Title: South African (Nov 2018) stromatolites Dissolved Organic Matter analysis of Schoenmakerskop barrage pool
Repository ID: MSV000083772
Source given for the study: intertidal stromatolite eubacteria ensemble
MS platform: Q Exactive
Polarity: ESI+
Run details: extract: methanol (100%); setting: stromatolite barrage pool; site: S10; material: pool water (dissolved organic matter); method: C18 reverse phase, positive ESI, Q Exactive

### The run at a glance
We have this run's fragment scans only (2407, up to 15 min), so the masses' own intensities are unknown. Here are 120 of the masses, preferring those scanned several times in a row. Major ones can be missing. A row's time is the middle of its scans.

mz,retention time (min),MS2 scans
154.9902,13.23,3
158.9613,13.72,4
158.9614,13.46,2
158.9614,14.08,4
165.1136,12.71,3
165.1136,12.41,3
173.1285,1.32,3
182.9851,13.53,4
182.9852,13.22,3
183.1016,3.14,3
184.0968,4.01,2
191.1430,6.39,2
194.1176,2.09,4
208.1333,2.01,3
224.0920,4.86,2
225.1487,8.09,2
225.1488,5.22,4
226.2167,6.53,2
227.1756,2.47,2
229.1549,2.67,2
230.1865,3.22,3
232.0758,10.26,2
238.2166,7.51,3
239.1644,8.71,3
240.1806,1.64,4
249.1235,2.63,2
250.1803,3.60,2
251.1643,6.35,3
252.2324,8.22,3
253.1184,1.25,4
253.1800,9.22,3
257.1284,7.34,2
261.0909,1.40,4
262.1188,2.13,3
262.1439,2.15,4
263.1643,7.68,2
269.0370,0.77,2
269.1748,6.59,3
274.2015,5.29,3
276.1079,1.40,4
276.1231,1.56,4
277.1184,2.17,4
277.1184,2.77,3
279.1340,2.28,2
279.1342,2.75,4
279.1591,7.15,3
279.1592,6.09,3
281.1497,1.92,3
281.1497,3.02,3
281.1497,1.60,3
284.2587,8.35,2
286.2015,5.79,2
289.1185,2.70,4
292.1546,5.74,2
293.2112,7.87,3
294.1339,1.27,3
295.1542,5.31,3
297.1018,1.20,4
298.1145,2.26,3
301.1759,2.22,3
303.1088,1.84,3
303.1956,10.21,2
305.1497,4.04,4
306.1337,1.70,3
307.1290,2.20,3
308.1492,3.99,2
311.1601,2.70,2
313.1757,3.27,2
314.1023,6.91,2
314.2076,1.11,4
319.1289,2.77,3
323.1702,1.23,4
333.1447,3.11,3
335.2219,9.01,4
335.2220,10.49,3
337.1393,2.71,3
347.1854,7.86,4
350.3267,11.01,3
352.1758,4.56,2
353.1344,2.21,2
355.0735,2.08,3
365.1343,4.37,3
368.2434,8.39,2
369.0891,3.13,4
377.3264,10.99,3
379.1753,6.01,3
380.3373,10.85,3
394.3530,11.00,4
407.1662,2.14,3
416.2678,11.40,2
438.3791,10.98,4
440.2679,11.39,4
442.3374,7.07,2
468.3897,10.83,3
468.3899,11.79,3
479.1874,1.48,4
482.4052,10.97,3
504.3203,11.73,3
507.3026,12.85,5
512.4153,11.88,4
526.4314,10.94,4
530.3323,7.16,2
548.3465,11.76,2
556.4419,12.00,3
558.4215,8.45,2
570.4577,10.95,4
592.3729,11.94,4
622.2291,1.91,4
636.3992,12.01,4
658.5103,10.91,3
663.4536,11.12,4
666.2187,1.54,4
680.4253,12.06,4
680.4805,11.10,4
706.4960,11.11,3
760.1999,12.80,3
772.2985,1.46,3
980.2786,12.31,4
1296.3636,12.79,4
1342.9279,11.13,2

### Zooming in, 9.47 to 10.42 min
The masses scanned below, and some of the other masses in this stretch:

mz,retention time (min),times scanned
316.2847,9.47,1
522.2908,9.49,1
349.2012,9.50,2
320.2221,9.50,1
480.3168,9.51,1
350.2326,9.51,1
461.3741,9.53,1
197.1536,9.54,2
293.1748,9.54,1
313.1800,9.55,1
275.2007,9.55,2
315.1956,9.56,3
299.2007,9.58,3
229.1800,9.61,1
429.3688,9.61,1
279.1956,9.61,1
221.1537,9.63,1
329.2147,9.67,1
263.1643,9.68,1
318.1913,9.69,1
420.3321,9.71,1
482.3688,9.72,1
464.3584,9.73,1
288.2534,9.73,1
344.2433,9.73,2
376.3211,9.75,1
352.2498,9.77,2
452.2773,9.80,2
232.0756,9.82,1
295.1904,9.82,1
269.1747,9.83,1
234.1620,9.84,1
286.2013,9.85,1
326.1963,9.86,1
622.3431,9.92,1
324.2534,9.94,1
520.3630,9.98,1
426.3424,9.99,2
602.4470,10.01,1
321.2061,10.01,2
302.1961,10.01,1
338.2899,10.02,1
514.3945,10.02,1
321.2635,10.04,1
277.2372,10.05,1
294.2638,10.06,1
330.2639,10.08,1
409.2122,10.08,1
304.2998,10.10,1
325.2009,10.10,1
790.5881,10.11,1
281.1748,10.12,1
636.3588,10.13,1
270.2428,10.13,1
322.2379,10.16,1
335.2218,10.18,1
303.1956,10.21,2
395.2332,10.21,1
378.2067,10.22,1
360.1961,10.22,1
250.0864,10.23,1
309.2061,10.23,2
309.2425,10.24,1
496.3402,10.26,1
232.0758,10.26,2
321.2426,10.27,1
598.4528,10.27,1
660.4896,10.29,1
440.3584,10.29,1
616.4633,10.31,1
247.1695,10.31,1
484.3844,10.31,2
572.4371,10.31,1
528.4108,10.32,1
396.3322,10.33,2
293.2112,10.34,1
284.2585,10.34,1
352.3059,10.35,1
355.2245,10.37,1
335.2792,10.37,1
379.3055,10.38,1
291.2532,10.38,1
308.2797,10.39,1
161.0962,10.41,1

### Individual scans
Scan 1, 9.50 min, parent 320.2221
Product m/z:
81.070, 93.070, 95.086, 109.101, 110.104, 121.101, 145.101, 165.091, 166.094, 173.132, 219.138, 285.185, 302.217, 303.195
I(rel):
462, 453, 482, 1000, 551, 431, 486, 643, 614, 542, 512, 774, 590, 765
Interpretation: Formula candidates: C19H30NO3+, score 0.88. Assuming C19H30NO3+: assigned product ions: 303.195 C19H27O3+, 285.185 C19H25O2+, 219.138 C14H19O2+, 173.132 C13H17+, 165.091 C10H13O2+, 145.101 C11H13+, 109.101 C8H13+, 95.086 C7H11+, 93.070 C7H9+, 81.070 C6H9+. Mass differences fit NH3 to 303.195, H2O + NH3 to 285.185.

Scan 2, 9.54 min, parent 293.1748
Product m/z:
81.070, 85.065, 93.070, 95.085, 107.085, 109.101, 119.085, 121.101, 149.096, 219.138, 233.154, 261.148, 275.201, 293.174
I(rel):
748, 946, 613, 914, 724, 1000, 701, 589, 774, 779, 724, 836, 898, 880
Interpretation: Composition C17H25O4+; not identified further. Estimated probability 1.00.
Assigned peaks: 81.070 C6H9+ | 85.065 C5H9O+ | 93.070 C7H9+ | 95.085 C7H11+ | 107.085 C8H11+ | 109.101 C8H13+ | 119.085 C9H11+ | 149.096 C10H13O+ | 219.138 C14H19O2+ (loss of C3H6O2) | 233.154 C15H21O2+ (loss of C2H4O2) | 261.148 C16H21O3+ (loss of CH4O) | 293.174 precursor

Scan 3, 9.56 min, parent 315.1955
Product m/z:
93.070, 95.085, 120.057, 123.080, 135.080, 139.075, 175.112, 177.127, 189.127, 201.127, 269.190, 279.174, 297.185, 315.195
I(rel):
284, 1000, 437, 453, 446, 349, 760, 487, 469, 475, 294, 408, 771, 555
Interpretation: Composition C20H27O3+; not identified further. Estimated probability 1.00.
Assigned peaks: 93.070 C7H9+ | 95.085 C7H11+ | 120.057 C8H8O+• | 123.080 C8H11O+ | 135.080 C9H11O+ | 139.075 C8H11O2+ | 175.112 C12H15O+ | 177.127 C12H17O+ | 189.127 C13H17O+ | 201.127 C14H17O+ | 269.190 C19H25O+ (loss of CH2O2) | 279.174 C20H23O+ (loss of 2 H2O) | 297.185 C20H25O2+ (loss of H2O) | 315.195 precursor

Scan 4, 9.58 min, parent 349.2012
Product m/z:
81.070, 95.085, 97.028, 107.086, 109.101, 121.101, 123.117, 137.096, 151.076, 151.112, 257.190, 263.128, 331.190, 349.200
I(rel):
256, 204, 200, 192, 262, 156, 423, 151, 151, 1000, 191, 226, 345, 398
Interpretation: Composition C20H29O5+; not identified further. Estimated probability 1.00.
Assigned peaks: 81.070 C6H9+ | 95.085 C7H11+ | 97.028 C5H5O2+ | 107.086 C8H11+ | 109.101 C8H13+ | 123.117 C9H15+ | 137.096 C9H13O+ | 151.076 C9H11O2+ | 151.112 C10H15O+ | 257.190 C18H25O+ (loss of C2H4O4) | 263.128 C15H19O4+ (loss of C5H10O) | 331.190 C20H27O4+ (loss of H2O) | 349.200 precursor

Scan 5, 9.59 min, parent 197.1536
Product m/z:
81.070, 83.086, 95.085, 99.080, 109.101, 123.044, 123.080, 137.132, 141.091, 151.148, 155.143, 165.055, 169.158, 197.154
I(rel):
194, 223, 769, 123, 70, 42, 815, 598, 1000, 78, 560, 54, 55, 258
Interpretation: Composition C12H21O2+; not identified further. Estimated probability 1.00.
Assigned peaks: 81.070 C6H9+ | 83.086 C6H11+ | 95.085 C7H11+ | 99.080 C6H11O+ (loss of C6H10O) | 109.101 C8H13+ (loss of C4H8O2) | 123.080 C8H11O+ (loss of C4H10O) | 137.132 C10H17+ (loss of C2H4O2) | 141.091 C8H13O2+ (loss of C4H8) | 151.148 C11H19+ (loss of CH2O2) | 155.143 C10H19O+ (loss of C2H2O) | 169.158 C11H21O+ (loss of CO) | 197.154 precursor

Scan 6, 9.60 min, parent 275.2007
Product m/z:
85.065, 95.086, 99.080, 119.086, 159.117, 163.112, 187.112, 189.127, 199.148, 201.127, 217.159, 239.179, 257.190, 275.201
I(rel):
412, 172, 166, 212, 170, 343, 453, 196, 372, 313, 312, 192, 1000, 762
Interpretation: Composition C18H27O2+; not identified further. Estimated probability 1.00.
Assigned peaks: 85.065 C5H9O+ | 95.086 C7H11+ | 99.080 C6H11O+ | 119.086 C9H11+ | 159.117 C12H15+ | 163.112 C11H15O+ | 187.112 C13H15O+ (loss of C5H12O) | 189.127 C13H17O+ (loss of C5H10O) | 199.148 C15H19+ (loss of C3H8O2) | 201.127 C14H17O+ (loss of C4H10O) | 217.159 C15H21O+ (loss of C3H6O) | 239.179 C18H23+ (loss of 2 H2O) | 257.190 C18H25O+ (loss of H2O) | 275.201 precursor

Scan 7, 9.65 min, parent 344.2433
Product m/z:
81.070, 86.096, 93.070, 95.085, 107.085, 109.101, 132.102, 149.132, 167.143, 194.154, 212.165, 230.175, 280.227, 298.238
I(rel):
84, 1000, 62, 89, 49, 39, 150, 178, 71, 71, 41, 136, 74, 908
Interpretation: Ion C18H34NO5+, likely [M+H]+ of C18H33NO5; structure open. Estimated probability 0.96. Class: Carboxylic acids and derivatives.
Assigned peaks: 81.070 C6H9+ | 86.096 C5H12N+ | 93.070 C7H9+ | 95.085 C7H11+ | 107.085 C8H11+ | 132.102 C6H14NO2+ | 149.132 C11H17+ | 167.143 C11H19O+ | 194.154 C12H20NO+ | 212.165 C12H22NO2+ | 230.175 C12H24NO3+ | 280.227 C17H30NO2+ (loss of CH2O2 + H2O) | 298.238 C17H32NO3+ (loss of CH2O2)

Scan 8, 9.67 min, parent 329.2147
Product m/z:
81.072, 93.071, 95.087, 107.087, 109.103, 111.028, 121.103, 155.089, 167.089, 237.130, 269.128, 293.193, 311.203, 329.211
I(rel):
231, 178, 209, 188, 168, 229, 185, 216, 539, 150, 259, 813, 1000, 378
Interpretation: Tentative composition C18H33O3S+. This scan alone may not settle the call. Estimated probability 0.75.
Assigned peaks: 155.089 C9H15S+ | 167.089 C10H15S+ | 293.193 C18H29OS+ (loss of 2 H2O) | 311.203 C18H31O2S+ (loss of H2O) | 329.211 precursor

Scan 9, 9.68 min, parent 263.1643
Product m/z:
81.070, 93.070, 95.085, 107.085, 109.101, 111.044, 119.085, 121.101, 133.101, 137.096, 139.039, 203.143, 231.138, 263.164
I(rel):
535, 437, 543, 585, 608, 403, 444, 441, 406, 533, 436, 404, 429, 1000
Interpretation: Composition C16H23O3+; not identified further. Estimated probability 1.00.
Assigned peaks: 81.070 C6H9+ | 93.070 C7H9+ | 95.085 C7H11+ | 107.085 C8H11+ | 109.101 C8H13+ | 111.044 C6H7O2+ | 119.085 C9H11+ | 133.101 C10H13+ | 137.096 C9H13O+ | 139.039 C7H7O3+ | 203.143 C14H19O+ (loss of C2H4O2) | 231.138 C15H19O2+ (loss of CH4O) | 263.164 precursor

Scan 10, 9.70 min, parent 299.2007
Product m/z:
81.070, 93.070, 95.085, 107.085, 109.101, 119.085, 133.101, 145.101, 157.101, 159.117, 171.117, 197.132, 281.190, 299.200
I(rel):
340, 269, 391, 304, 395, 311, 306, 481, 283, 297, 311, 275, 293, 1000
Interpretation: Composition C20H27O2+; not identified further. Estimated probability 1.00.
Assigned peaks: 81.070 C6H9+ | 93.070 C7H9+ | 95.085 C7H11+ | 107.085 C8H11+ | 109.101 C8H13+ | 119.085 C9H11+ | 133.101 C10H13+ | 145.101 C11H13+ | 157.101 C12H13+ | 159.117 C12H15+ | 171.117 C13H15+ | 197.132 C15H17+ | 281.190 C20H25O+ (loss of H2O) | 299.200 precursor

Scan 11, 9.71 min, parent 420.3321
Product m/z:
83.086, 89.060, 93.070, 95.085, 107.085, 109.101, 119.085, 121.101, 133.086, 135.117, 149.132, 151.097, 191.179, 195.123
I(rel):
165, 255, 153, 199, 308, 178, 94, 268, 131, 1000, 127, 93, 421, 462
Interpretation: Ion C22H46NO6+, likely [M+NH4]+ of C22H42O6; structure open. Estimated probability 0.90.
Assigned peaks: 83.086 C6H11+ | 93.070 C7H9+ | 95.085 C7H11+ | 107.085 C8H11+ | 109.101 C8H13+ | 119.085 C9H11+ | 135.117 C10H15+ | 149.132 C11H17+ | 151.097 C6H15O4+ | 191.179 C14H23+ | 195.123 C8H19O5+

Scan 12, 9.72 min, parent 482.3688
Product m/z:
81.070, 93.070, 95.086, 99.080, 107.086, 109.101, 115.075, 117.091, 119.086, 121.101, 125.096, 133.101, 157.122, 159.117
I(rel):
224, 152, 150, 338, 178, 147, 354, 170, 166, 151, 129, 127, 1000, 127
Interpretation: Ion C24H52NO8+, likely [M+NH4]+ of C24H48O8; structure open. Estimated probability 0.90.
Assigned peaks: 81.070 C6H9+ | 93.070 C7H9+ | 95.086 C7H11+ | 99.080 C6H11O+ | 107.086 C8H11+ | 109.101 C8H13+ | 115.075 C6H11O2+ | 117.091 C6H13O2+ | 119.086 C9H11+ | 125.096 C8H13O+ | 133.101 C10H13+ | 157.122 C9H17O2+ | 159.117 C12H15+

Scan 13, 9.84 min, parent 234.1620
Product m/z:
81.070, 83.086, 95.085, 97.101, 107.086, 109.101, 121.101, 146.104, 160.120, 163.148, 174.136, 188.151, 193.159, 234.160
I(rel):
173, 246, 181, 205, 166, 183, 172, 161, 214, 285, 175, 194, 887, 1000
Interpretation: Small ions: 163.148 C12H19+, 109.101 C8H13+, 107.086 C8H11+, 97.101 C7H13+, 95.085 C7H11+, 83.086 C6H11+, 81.070 C6H9+.

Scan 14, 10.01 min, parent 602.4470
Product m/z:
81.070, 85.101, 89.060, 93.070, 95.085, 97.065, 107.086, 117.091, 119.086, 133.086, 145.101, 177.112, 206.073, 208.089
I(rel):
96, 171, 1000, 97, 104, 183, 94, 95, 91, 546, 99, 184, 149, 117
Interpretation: [M+NH4]+ of C29H60O11; a weak lead is CCCCCCCCCOCCOCCOCCOCCOCCOCCOCCOCCOCCOCCO or something close to it. Estimated probability 0.50. Class: Organooxygen compounds.
Assigned peaks: 81.070 C6H9+ | 85.101 C6H13+ | 89.060 C4H9O2+ | 93.070 C7H9+ | 95.085 C7H11+ | 97.065 C6H9O+ | 107.086 C8H11+ | 117.091 C6H13O2+ | 119.086 C9H11+ | 133.086 C6H13O3+ | 145.101 C11H13+ | 177.112 C8H17O4+ | 208.089 C15H12O+•
Ranked candidates for C29H60O11 [M+NH4]+: CCCCCCCCCOCCOCCOCCOCCOCCOCCOCCOCCOCCOCCO (0.27) | something else (0.73)

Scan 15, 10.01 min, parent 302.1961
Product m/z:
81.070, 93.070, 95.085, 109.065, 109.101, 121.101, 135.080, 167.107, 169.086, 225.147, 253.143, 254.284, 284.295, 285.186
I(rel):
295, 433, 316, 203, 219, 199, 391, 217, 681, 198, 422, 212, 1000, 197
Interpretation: Ion C15H28NO5+, likely [M+NH4]+ of C15H24O5; structure open. Estimated probability 0.91.
Assigned peaks: 81.070 C6H9+ | 93.070 C7H9+ | 95.085 C7H11+ | 109.065 C7H9O+ | 109.101 C8H13+ | 135.080 C9H11O+ | 167.107 C10H15O2+ | 169.086 C9H13O3+ | 253.143 C14H21O4+

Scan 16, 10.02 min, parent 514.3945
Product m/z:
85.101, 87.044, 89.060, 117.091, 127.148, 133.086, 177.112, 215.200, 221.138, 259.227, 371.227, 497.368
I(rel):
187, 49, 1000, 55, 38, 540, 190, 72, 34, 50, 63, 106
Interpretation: Tentatively CCCCCCCCCOCCOCCOCCOCCOCCOCCOCCOCCO (C25H52O9, [M+NH4]+). Estimated probability 0.65. Class: Organooxygen compounds.
Assigned peaks: 85.101 C6H13+ | 87.044 C4H7O2+ | 89.060 C4H9O2+ | 117.091 C6H13O2+ | 133.086 C6H13O3+ | 177.112 C8H17O4+ | 215.200 C13H27O2+ | 259.227 C15H31O3+ | 371.227 C16H35O9+ | 497.368 C25H53O9+ (loss of NH3)
Ranked candidates for C25H52O9 [M+NH4]+: CCCCCCCCCOCCOCCOCCOCCOCCOCCOCCOCCO (0.65) | something else (0.35)

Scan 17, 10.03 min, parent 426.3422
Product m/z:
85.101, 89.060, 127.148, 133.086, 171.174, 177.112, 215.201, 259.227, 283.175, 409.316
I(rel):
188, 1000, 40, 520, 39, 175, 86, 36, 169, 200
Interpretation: Tentatively CCCCCCCCCOCCOCCOCCOCCOCCOCCO (C21H44O7, [M+NH4]+). Estimated probability 0.66.
Assigned peaks: 85.101 C6H13+ | 89.060 C4H9O2+ | 133.086 C6H13O3+ | 177.112 C8H17O4+ | 215.201 C13H27O2+ | 283.175 C12H27O7+ | 409.316 C21H45O7+ (loss of NH3)
Ranked candidates for C21H44O7 [M+NH4]+: CCCCCCCCCOCCOCCOCCOCCOCCOCCO (0.66) | something else (0.34)

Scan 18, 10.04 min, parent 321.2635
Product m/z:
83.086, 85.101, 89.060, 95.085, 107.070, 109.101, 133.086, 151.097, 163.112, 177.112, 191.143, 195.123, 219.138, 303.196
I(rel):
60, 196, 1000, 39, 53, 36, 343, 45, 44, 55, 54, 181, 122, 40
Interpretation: [M+H]+ of C17H36O5; a weak lead is 2-[2-[2-(2-nonoxyethoxy)ethoxy]ethoxy]ethanol, CCCCCCCCCOCCOCCOCCOCCO or something close to it. Estimated probability 0.51. Class: Organooxygen compounds.
Assigned peaks: 83.086 C6H11+ | 85.101 C6H13+ | 107.070 C4H11O3+ | 151.097 C6H15O4+ | 163.112 C11H15O+ | 195.123 C8H19O5+
Ranked candidates for C17H36O5 [M+H]+: 2-[2-[2-(2-nonoxyethoxy)ethoxy]ethoxy]ethanol, CCCCCCCCCOCCOCCOCCOCCO (0.20) | something else (0.80)

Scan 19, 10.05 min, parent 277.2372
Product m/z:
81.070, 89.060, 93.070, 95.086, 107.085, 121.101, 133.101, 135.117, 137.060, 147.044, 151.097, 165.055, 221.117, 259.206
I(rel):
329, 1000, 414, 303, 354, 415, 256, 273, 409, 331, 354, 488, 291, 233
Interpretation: [M+H]+ of C15H32O4; a weak lead is 2-[2-(2-nonoxyethoxy)ethoxy]ethanol, CCCCCCCCCOCCOCCOCCO or something close to it. Estimated probability 0.51.
Assigned peaks: 81.070 C6H9+ | 93.070 C7H9+ | 95.086 C7H11+ | 107.085 C8H11+ | 133.101 C10H13+ | 135.117 C10H15+ | 151.097 C6H15O4+
Ranked candidates for C15H32O4 [M+H]+: 2-[2-(2-nonoxyethoxy)ethoxy]ethanol, CCCCCCCCCOCCOCCOCCO (0.33) | something else (0.67)

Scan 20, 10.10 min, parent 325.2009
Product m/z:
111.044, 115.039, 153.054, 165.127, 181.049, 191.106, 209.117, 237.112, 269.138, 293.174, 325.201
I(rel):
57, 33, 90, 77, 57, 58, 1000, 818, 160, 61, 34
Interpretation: Ion C18H29O5+, likely [M+H]+ of C18H28O5; structure open. Estimated probability 0.84.
Assigned peaks: 111.044 C6H7O2+ | 153.054 C8H9O3+ | 165.127 C11H17O+ | 181.049 C9H9O4+ | 191.106 C12H15O2+ | 209.117 C12H17O3+ | 237.112 C13H17O4+ (loss of C5H12O) | 269.138 C14H21O5+ (loss of C4H8) | 293.174 C17H25O4+ (loss of CH4O) | 325.201 precursor

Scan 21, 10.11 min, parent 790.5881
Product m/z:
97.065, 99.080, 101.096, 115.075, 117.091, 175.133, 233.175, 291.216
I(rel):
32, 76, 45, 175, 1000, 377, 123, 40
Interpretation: [M+NH4]+ of C39H80O14, probably CC(O)COC(C)COC(C)COC(C)COC(C)COC(C)COC(C)COC(C)COC(C)COC(C)COC(C)COC(C)COC(C)CO. Estimated probability 0.76. Class: Organooxygen compounds.
Assigned peaks: 99.080 C6H11O+ | 101.096 C6H13O+ | 115.075 C6H11O2+ | 117.091 C6H13O2+ | 175.133 C9H19O3+ | 233.175 C12H25O4+ | 291.216 C15H31O5+
Ranked candidates for C39H80O14 [M+NH4]+: CC(O)COC(C)COC(C)COC(C)COC(C)COC(C)COC(C)COC(C)COC(C)COC(C)COC(C)COC(C)COC(C)CO (0.76) | something else (0.24)

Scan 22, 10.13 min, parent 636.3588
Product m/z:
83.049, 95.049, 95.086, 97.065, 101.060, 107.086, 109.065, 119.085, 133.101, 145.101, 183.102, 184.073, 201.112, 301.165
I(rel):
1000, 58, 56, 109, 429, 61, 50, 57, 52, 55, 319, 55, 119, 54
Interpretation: Ion C30H54NO13+, likely [M+NH4]+ of C30H50O13; structure open. Estimated probability 0.77.
Assigned peaks: 83.049 C5H7O+ | 95.049 C6H7O+ | 95.086 C7H11+ | 97.065 C6H9O+ | 101.060 C5H9O2+ | 107.086 C8H11+ | 109.065 C7H9O+ | 119.085 C9H11+ | 133.101 C10H13+ | 145.101 C11H13+ | 183.102 C10H15O3+ | 201.112 C10H17O4+ | 301.165 C15H25O6+

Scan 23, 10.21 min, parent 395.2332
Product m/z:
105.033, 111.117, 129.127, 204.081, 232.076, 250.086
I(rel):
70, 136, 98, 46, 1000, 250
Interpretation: Composition C24H31N2O3+; not identified further. Much of the strong signal is not assigned to this ion.

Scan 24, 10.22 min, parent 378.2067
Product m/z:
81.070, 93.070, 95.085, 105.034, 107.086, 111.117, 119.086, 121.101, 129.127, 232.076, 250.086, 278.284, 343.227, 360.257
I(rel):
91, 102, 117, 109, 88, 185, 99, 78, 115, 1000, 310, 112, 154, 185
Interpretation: [M+H]+ of C24H27NO3; a weak lead is 5-Hydroxy-Octocrylen, CCC(CCC(C)O)COC(=O)C(C#N)=C(c1ccccc1)c1ccccc1 or something close to it. Estimated probability 0.58.
Assigned peaks: 81.070 C6H9+ | 93.070 C7H9+ | 95.085 C7H11+ | 105.034 C7H5O+ | 107.086 C8H11+ | 111.117 C8H15+ | 119.086 C9H11+ | 129.127 C8H17O+ | 232.076 C16H10NO+ | 250.086 C16H12NO2+

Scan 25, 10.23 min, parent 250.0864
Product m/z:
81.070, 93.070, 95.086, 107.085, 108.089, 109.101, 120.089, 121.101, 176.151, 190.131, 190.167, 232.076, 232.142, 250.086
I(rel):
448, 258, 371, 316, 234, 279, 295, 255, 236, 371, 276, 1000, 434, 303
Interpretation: Ion C16H12NO2+, likely [M+H]+ of C16H11NO2; structure open.

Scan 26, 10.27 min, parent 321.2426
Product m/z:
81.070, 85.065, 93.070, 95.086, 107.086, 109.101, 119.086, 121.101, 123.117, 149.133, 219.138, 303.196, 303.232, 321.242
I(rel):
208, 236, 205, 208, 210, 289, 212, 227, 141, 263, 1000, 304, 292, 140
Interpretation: Ion C20H33O3+, likely [M+H]+ of C20H32O3; structure open. Estimated probability 0.81.
Assigned peaks: 81.070 C6H9+ | 85.065 C5H9O+ | 93.070 C7H9+ | 95.086 C7H11+ | 107.086 C8H11+ | 109.101 C8H13+ | 119.086 C9H11+ | 123.117 C9H15+ | 149.133 C11H17+ | 219.138 C14H19O2+ | 303.232 C20H31O2+ (loss of H2O) | 321.242 precursor

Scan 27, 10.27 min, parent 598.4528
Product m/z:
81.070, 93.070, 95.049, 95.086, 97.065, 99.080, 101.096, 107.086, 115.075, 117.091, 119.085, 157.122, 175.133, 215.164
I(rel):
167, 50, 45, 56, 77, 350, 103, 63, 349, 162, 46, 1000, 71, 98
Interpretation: Ion C30H64NO10+, likely [M+NH4]+ of C30H60O10; structure open. Estimated probability 0.82.
Assigned peaks: 81.070 C6H9+ | 93.070 C7H9+ | 95.049 C6H7O+ | 95.086 C7H11+ | 97.065 C6H9O+ | 99.080 C6H11O+ | 101.096 C6H13O+ | 107.086 C8H11+ | 115.075 C6H11O2+ | 117.091 C6H13O2+ | 119.085 C9H11+ | 157.122 C9H17O2+ | 175.133 C9H19O3+ | 215.164 C12H23O3+
Ranked candidates for C30H60O10 [M+NH4]+: C=CCOCC(C)OCC(C)OCC(C)OCC(C)OCC(C)OCC(C)OCC(C)OCC(C)OCC(C)O (in silico) (0.09) | 1,5,9,13,17,21,25,29,33,37-decaoxacyclotetracontane, C1COCCCOCCCOCCCOCCCOCCCOCCCOCCCOCCCOCCCOC1 (0.05) | C=CCOC(C)COC(C)COC(C)COC(C)COC(C)COC(C)COC(C)COC(C)COC(C)CO (in silico) (0.03) | something else (0.83)

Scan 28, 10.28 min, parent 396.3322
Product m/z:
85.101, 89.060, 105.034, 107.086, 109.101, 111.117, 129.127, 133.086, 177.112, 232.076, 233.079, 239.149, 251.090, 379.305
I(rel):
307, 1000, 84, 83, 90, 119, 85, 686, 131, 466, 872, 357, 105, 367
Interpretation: Ion C20H46NO6+, likely [M+NH4]+ of C20H42O6; structure open. Estimated probability 0.82. Class: Organooxygen compounds.
Assigned peaks: 85.101 C6H13+ | 89.060 C4H9O2+ | 105.034 C7H5O+ | 107.086 C8H11+ | 109.101 C8H13+ | 111.117 C8H15+ | 129.127 C8H17O+ | 133.086 C6H13O3+ | 177.112 C8H17O4+ | 239.149 C10H23O6+ | 379.305 C20H43O6+ (loss of NH3)
Ranked candidates for C20H42O6 [M+NH4]+: 2-[2-[2-[2-(2-decoxyethoxy)ethoxy]ethoxy]ethoxy]ethanol, CCCCCCCCCCOCCOCCOCCOCCOCCO (0.41) | CC(C)CCCCCCCOCCOCCOCCOCCOCCO (0.04) | something else (0.55)

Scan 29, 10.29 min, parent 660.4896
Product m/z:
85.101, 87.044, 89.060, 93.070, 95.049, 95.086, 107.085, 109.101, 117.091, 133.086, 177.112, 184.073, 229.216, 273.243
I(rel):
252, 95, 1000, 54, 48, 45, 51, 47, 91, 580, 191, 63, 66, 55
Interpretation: [M+NH4]+ of C32H66O12; a weak lead is CCCCCCCCCCOCCOCCOCCOCCOCCOCCOCCOCCOCCOCCOCCO or something close to it. Estimated probability 0.52. Class: Organooxygen compounds.
Assigned peaks: 85.101 C6H13+ | 87.044 C4H7O2+ | 89.060 C4H9O2+ | 93.070 C7H9+ | 95.049 C6H7O+ | 95.086 C7H11+ | 107.085 C8H11+ | 109.101 C8H13+ | 117.091 C6H13O2+ | 133.086 C6H13O3+ | 177.112 C8H17O4+ | 229.216 C14H29O2+ | 273.243 C16H33O3+
Ranked candidates for C32H66O12 [M+NH4]+: CCCCCCCCCCOCCOCCOCCOCCOCCOCCOCCOCCOCCOCCOCCO (0.37) | something else (0.63)

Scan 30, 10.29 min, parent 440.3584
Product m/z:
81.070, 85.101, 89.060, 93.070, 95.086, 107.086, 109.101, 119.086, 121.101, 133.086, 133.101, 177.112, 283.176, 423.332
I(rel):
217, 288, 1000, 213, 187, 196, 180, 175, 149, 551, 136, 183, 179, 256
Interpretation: [M+NH4]+ of C22H46O7; a weak lead is CCCCCCCCCCOCCOCCOCCOCCOCCOCCO or something close to it. Estimated probability 0.50.
Assigned peaks: 81.070 C6H9+ | 85.101 C6H13+ | 89.060 C4H9O2+ | 93.070 C7H9+ | 95.086 C7H11+ | 107.086 C8H11+ | 109.101 C8H13+ | 119.086 C9H11+ | 133.086 C6H13O3+ | 133.101 C10H13+ | 177.112 C8H17O4+ | 283.176 C12H27O7+ | 423.332 C22H47O7+ (loss of NH3)
Ranked candidates for C22H46O7 [M+NH4]+: CCCCCCCCCCOCCOCCOCCOCCOCCOCCO (0.44) | CC(C)CCCCCCCOCCOCCOCCOCCOCCOCCO (0.05) | something else (0.51)

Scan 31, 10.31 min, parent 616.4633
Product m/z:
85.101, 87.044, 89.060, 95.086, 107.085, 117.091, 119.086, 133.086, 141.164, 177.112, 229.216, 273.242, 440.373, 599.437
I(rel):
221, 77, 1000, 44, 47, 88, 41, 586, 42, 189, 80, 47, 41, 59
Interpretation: [M+NH4]+ of C30H62O11; a weak lead is CCCCCCCCCCOCCOCCOCCOCCOCCOCCOCCOCCOCCOCCO or something close to it. Estimated probability 0.51. Class: Organooxygen compounds.
Assigned peaks: 85.101 C6H13+ | 87.044 C4H7O2+ | 89.060 C4H9O2+ | 95.086 C7H11+ | 107.085 C8H11+ | 117.091 C6H13O2+ | 119.086 C9H11+ | 133.086 C6H13O3+ | 141.164 C10H21+ | 177.112 C8H17O4+ | 229.216 C14H29O2+ | 273.242 C16H33O3+ | 599.437 C30H63O11+ (loss of NH3)
Ranked candidates for C30H62O11 [M+NH4]+: CCCCCCCCCCOCCOCCOCCOCCOCCOCCOCCOCCOCCOCCO (0.35) | something else (0.65)

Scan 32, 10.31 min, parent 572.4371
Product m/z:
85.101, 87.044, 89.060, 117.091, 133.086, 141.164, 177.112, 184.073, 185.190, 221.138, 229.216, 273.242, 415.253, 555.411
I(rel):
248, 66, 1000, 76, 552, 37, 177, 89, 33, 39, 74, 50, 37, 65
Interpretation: [M+NH4]+ of C28H58O10; a weak lead is CCCCCCCCCCOCCOCCOCCOCCOCCOCCOCCOCCOCCO or something close to it. Estimated probability 0.52. Class: Organooxygen compounds.
Assigned peaks: 85.101 C6H13+ | 87.044 C4H7O2+ | 89.060 C4H9O2+ | 117.091 C6H13O2+ | 133.086 C6H13O3+ | 177.112 C8H17O4+ | 229.216 C14H29O2+ | 273.242 C16H33O3+ | 555.411 C28H59O10+ (loss of NH3)

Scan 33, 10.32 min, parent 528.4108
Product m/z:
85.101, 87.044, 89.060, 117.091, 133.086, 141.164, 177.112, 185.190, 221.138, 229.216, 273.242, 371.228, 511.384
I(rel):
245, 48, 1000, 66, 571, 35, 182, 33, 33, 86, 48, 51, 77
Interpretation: [M+NH4]+ of C26H54O9; a weak lead is CCCCCCCCCCOCCOCCOCCOCCOCCOCCOCCOCCO or something close to it. Estimated probability 0.70. Class: Organooxygen compounds.
Assigned peaks: 85.101 C6H13+ | 87.044 C4H7O2+ | 89.060 C4H9O2+ | 117.091 C6H13O2+ | 133.086 C6H13O3+ | 177.112 C8H17O4+ | 229.216 C14H29O2+ | 273.242 C16H33O3+ | 371.228 C16H35O9+ | 511.384 C26H55O9+ (loss of NH3)

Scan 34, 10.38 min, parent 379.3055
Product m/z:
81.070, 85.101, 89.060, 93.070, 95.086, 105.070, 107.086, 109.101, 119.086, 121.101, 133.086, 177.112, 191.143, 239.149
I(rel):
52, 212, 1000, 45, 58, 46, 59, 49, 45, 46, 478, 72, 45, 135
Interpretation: Elutes with scan 28, and the two masses fit one molecule, C20H42O6, as [M+NH4]+ there and [M+H]+ here. [M+H]+ of C20H42O6; a weak lead is 2-[2-[2-[2-(2-decoxyethoxy)ethoxy]ethoxy]ethoxy]ethanol, CCCCCCCCCCOCCOCCOCCOCCOCCO or something close to it. Estimated probability 0.61.
Assigned peaks: 81.070 C6H9+ | 85.101 C6H13+ | 89.060 C4H9O2+ | 93.070 C7H9+ | 95.086 C7H11+ | 105.070 C8H9+ | 107.086 C8H11+ | 109.101 C8H13+ | 119.086 C9H11+ | 133.086 C6H13O3+ | 177.112 C8H17O4+ | 191.143 C13H19O+ | 239.149 C10H23O6+

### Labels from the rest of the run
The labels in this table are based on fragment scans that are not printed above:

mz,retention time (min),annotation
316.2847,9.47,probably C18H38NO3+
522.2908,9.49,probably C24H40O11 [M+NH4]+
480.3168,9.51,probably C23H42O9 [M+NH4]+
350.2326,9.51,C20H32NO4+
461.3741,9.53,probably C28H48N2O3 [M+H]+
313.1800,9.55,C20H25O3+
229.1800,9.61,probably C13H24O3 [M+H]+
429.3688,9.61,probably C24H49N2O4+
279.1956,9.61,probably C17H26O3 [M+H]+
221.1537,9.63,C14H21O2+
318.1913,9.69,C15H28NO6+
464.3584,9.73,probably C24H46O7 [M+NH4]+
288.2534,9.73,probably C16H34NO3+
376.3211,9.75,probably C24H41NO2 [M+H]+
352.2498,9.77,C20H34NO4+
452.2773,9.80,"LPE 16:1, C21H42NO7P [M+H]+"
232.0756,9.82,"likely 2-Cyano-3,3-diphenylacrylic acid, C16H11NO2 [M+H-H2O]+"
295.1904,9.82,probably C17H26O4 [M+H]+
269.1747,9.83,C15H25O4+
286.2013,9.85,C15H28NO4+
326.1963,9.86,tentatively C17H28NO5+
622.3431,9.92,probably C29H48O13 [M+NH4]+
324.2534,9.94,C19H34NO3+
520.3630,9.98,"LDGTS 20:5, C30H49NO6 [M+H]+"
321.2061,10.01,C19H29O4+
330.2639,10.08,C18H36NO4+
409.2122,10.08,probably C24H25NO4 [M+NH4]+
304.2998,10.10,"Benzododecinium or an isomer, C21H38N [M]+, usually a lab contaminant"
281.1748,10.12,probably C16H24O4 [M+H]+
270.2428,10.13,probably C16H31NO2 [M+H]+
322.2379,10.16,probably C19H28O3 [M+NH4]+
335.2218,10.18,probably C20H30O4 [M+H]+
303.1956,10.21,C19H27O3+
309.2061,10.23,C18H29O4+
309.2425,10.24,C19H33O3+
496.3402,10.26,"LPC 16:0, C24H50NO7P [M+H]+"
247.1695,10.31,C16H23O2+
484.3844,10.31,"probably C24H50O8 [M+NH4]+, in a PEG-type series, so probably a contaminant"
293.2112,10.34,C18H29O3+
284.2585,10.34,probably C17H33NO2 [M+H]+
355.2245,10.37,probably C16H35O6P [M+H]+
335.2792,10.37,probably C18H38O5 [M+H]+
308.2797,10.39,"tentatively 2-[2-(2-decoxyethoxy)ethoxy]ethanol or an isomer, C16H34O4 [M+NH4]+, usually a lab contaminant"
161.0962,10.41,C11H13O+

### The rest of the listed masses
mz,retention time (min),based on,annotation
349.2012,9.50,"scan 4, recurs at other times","C20H29O5+ (perhaps background, or a peak's tail)"
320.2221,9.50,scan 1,unlabelled
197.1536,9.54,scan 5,C12H21O2+
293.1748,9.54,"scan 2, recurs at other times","C17H25O4+ (perhaps background, or a peak's tail)"
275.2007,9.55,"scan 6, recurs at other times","C18H27O2+ (perhaps background, or a peak's tail)"
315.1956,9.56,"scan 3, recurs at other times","C20H27O3+ (perhaps background, or a peak's tail)"
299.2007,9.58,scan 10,C20H27O2+
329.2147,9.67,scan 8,tentatively C18H33O3S+
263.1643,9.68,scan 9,C16H23O3+
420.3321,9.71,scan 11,probably C22H42O6 [M+NH4]+
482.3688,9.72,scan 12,probably C24H48O8 [M+NH4]+
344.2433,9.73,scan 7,probably C18H33NO5 [M+H]+
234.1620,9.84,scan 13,unlabelled
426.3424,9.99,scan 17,"tentatively CCCCCCCCCOCCOCCOCCOCCOCCOCCO, C21H44O7 [M+NH4]+, usually a lab contaminant"
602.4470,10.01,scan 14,"tentatively CCCCCCCCCOCCOCCOCCOCCOCCOCCOCCOCCOCCOCCO or an isomer, C29H60O11 [M+NH4]+, usually a lab contaminant"
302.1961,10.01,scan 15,probably C15H24O5 [M+NH4]+
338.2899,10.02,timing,"probably [M+NH4]+ of the molecule that gives 321.2635 (C17H36O5), usually a lab contaminant"
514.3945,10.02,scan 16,"tentatively CCCCCCCCCOCCOCCOCCOCCOCCOCCOCCOCCO, C25H52O9 [M+NH4]+, usually a lab contaminant"
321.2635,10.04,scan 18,"tentatively 2-[2-[2-(2-nonoxyethoxy)ethoxy]ethoxy]ethanol or an isomer, C17H36O5 [M+H]+, usually a lab contaminant"
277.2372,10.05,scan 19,"tentatively 2-[2-(2-nonoxyethoxy)ethoxy]ethanol or an isomer, C15H32O4 [M+H]+, usually a lab contaminant"
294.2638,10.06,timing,"probably [M+NH4]+ of the molecule that gives 277.2372 (tentatively 2-[2-(2-nonoxyethoxy)ethoxy]ethanol or an isomer), usually a lab contaminant"
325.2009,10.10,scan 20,probably C18H28O5 [M+H]+
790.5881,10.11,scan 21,"likely CC(O)COC(C)COC(C)COC(C)COC(C)COC(C)COC(C)COC(C)COC(C)COC(C)COC(C)COC(C)COC(C)CO, C39H80O14 [M+NH4]+, usually a lab contaminant"
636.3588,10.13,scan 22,probably C30H50O13 [M+NH4]+
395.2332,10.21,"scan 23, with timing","probably [M+NH4]+ of the molecule that gives 378.2067 (tentatively 5-Hydroxy-Octocrylen or an isomer), usually a lab contaminant"
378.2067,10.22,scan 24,"tentatively 5-Hydroxy-Octocrylen or an isomer, C24H27NO3 [M+H]+, usually a lab contaminant"
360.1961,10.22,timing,"probably [M+H-H2O]+ of the molecule that gives 378.2067 (tentatively 5-Hydroxy-Octocrylen or an isomer), usually a lab contaminant"
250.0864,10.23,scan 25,probably C16H11NO2 [M+H]+
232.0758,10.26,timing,probably [M+H-H2O]+ of the molecule that gives 250.0864 (C16H11NO2)
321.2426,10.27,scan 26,probably C20H32O3 [M+H]+
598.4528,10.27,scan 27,probably C30H60O10 [M+NH4]+
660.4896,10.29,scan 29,"tentatively CCCCCCCCCCOCCOCCOCCOCCOCCOCCOCCOCCOCCOCCOCCO or an isomer, C32H66O12 [M+NH4]+, usually a lab contaminant"
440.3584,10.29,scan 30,"tentatively CCCCCCCCCCOCCOCCOCCOCCOCCOCCO or an isomer, C22H46O7 [M+NH4]+, usually a lab contaminant"
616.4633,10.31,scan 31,"tentatively CCCCCCCCCCOCCOCCOCCOCCOCCOCCOCCOCCOCCOCCO or an isomer, C30H62O11 [M+NH4]+, usually a lab contaminant"
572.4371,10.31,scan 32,"tentatively CCCCCCCCCCOCCOCCOCCOCCOCCOCCOCCOCCOCCO or an isomer, C28H58O10 [M+NH4]+, usually a lab contaminant"
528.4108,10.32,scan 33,"tentatively CCCCCCCCCCOCCOCCOCCOCCOCCOCCOCCOCCO or an isomer, C26H54O9 [M+NH4]+, usually a lab contaminant"
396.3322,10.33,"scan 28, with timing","probably [M+NH4]+ of the molecule that gives 379.3055 (C20H42O6), usually a lab contaminant"
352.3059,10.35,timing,probably [M+NH4]+ of the molecule that gives 335.2792 (C18H38O5)
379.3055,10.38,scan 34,"tentatively 2-[2-[2-[2-(2-decoxyethoxy)ethoxy]ethoxy]ethoxy]ethanol or an isomer, C20H42O6 [M+H]+, usually a lab contaminant"
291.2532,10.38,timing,"probably [M+H]+ of the molecule that gives 308.2797 (tentatively 2-[2-(2-decoxyethoxy)ethoxy]ethanol or an isomer), usually a lab contaminant"

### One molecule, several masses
- At 10.04 min, 2 masses probably come from one molecule, tentatively 2-[2-[2-(2-nonoxyethoxy)ethoxy]ethoxy]ethanol or an isomer (C17H36O5), usually a lab contaminant: 321.2635 [M+H]+ and 338.2899 [M+NH4]+.
- At 10.05 min, 2 masses probably come from one molecule, tentatively 2-[2-(2-nonoxyethoxy)ethoxy]ethanol or an isomer (C15H32O4), usually a lab contaminant: 277.2372 [M+H]+ and 294.2638 [M+NH4]+.
- At 10.22 min, 3 masses probably come from one molecule, tentatively 5-Hydroxy-Octocrylen or an isomer (C24H27NO3), usually a lab contaminant: 378.2067 [M+H]+, 395.2332 [M+NH4]+ and 360.1961 [M+H-H2O]+.
- At 10.23 min, 2 masses probably come from one molecule, C16H11NO2: 250.0864 [M+H]+ and 232.0758 [M+H-H2O]+.
- At 10.37 min, 2 masses probably come from one molecule, C18H38O5: 335.2792 [M+H]+ and 352.3059 [M+NH4]+.
- At 10.38 min, 2 masses probably come from one molecule, tentatively 2-[2-[2-[2-(2-decoxyethoxy)ethoxy]ethoxy]ethoxy]ethanol or an isomer (C20H42O6), usually a lab contaminant: 379.3055 [M+H]+ and 396.3322 [M+NH4]+.
- At 10.39 min, 2 masses probably come from one molecule, tentatively 2-[2-(2-decoxyethoxy)ethoxy]ethanol or an isomer (C16H34O4), usually a lab contaminant: 308.2797 [M+NH4]+ and 291.2532 [M+H]+.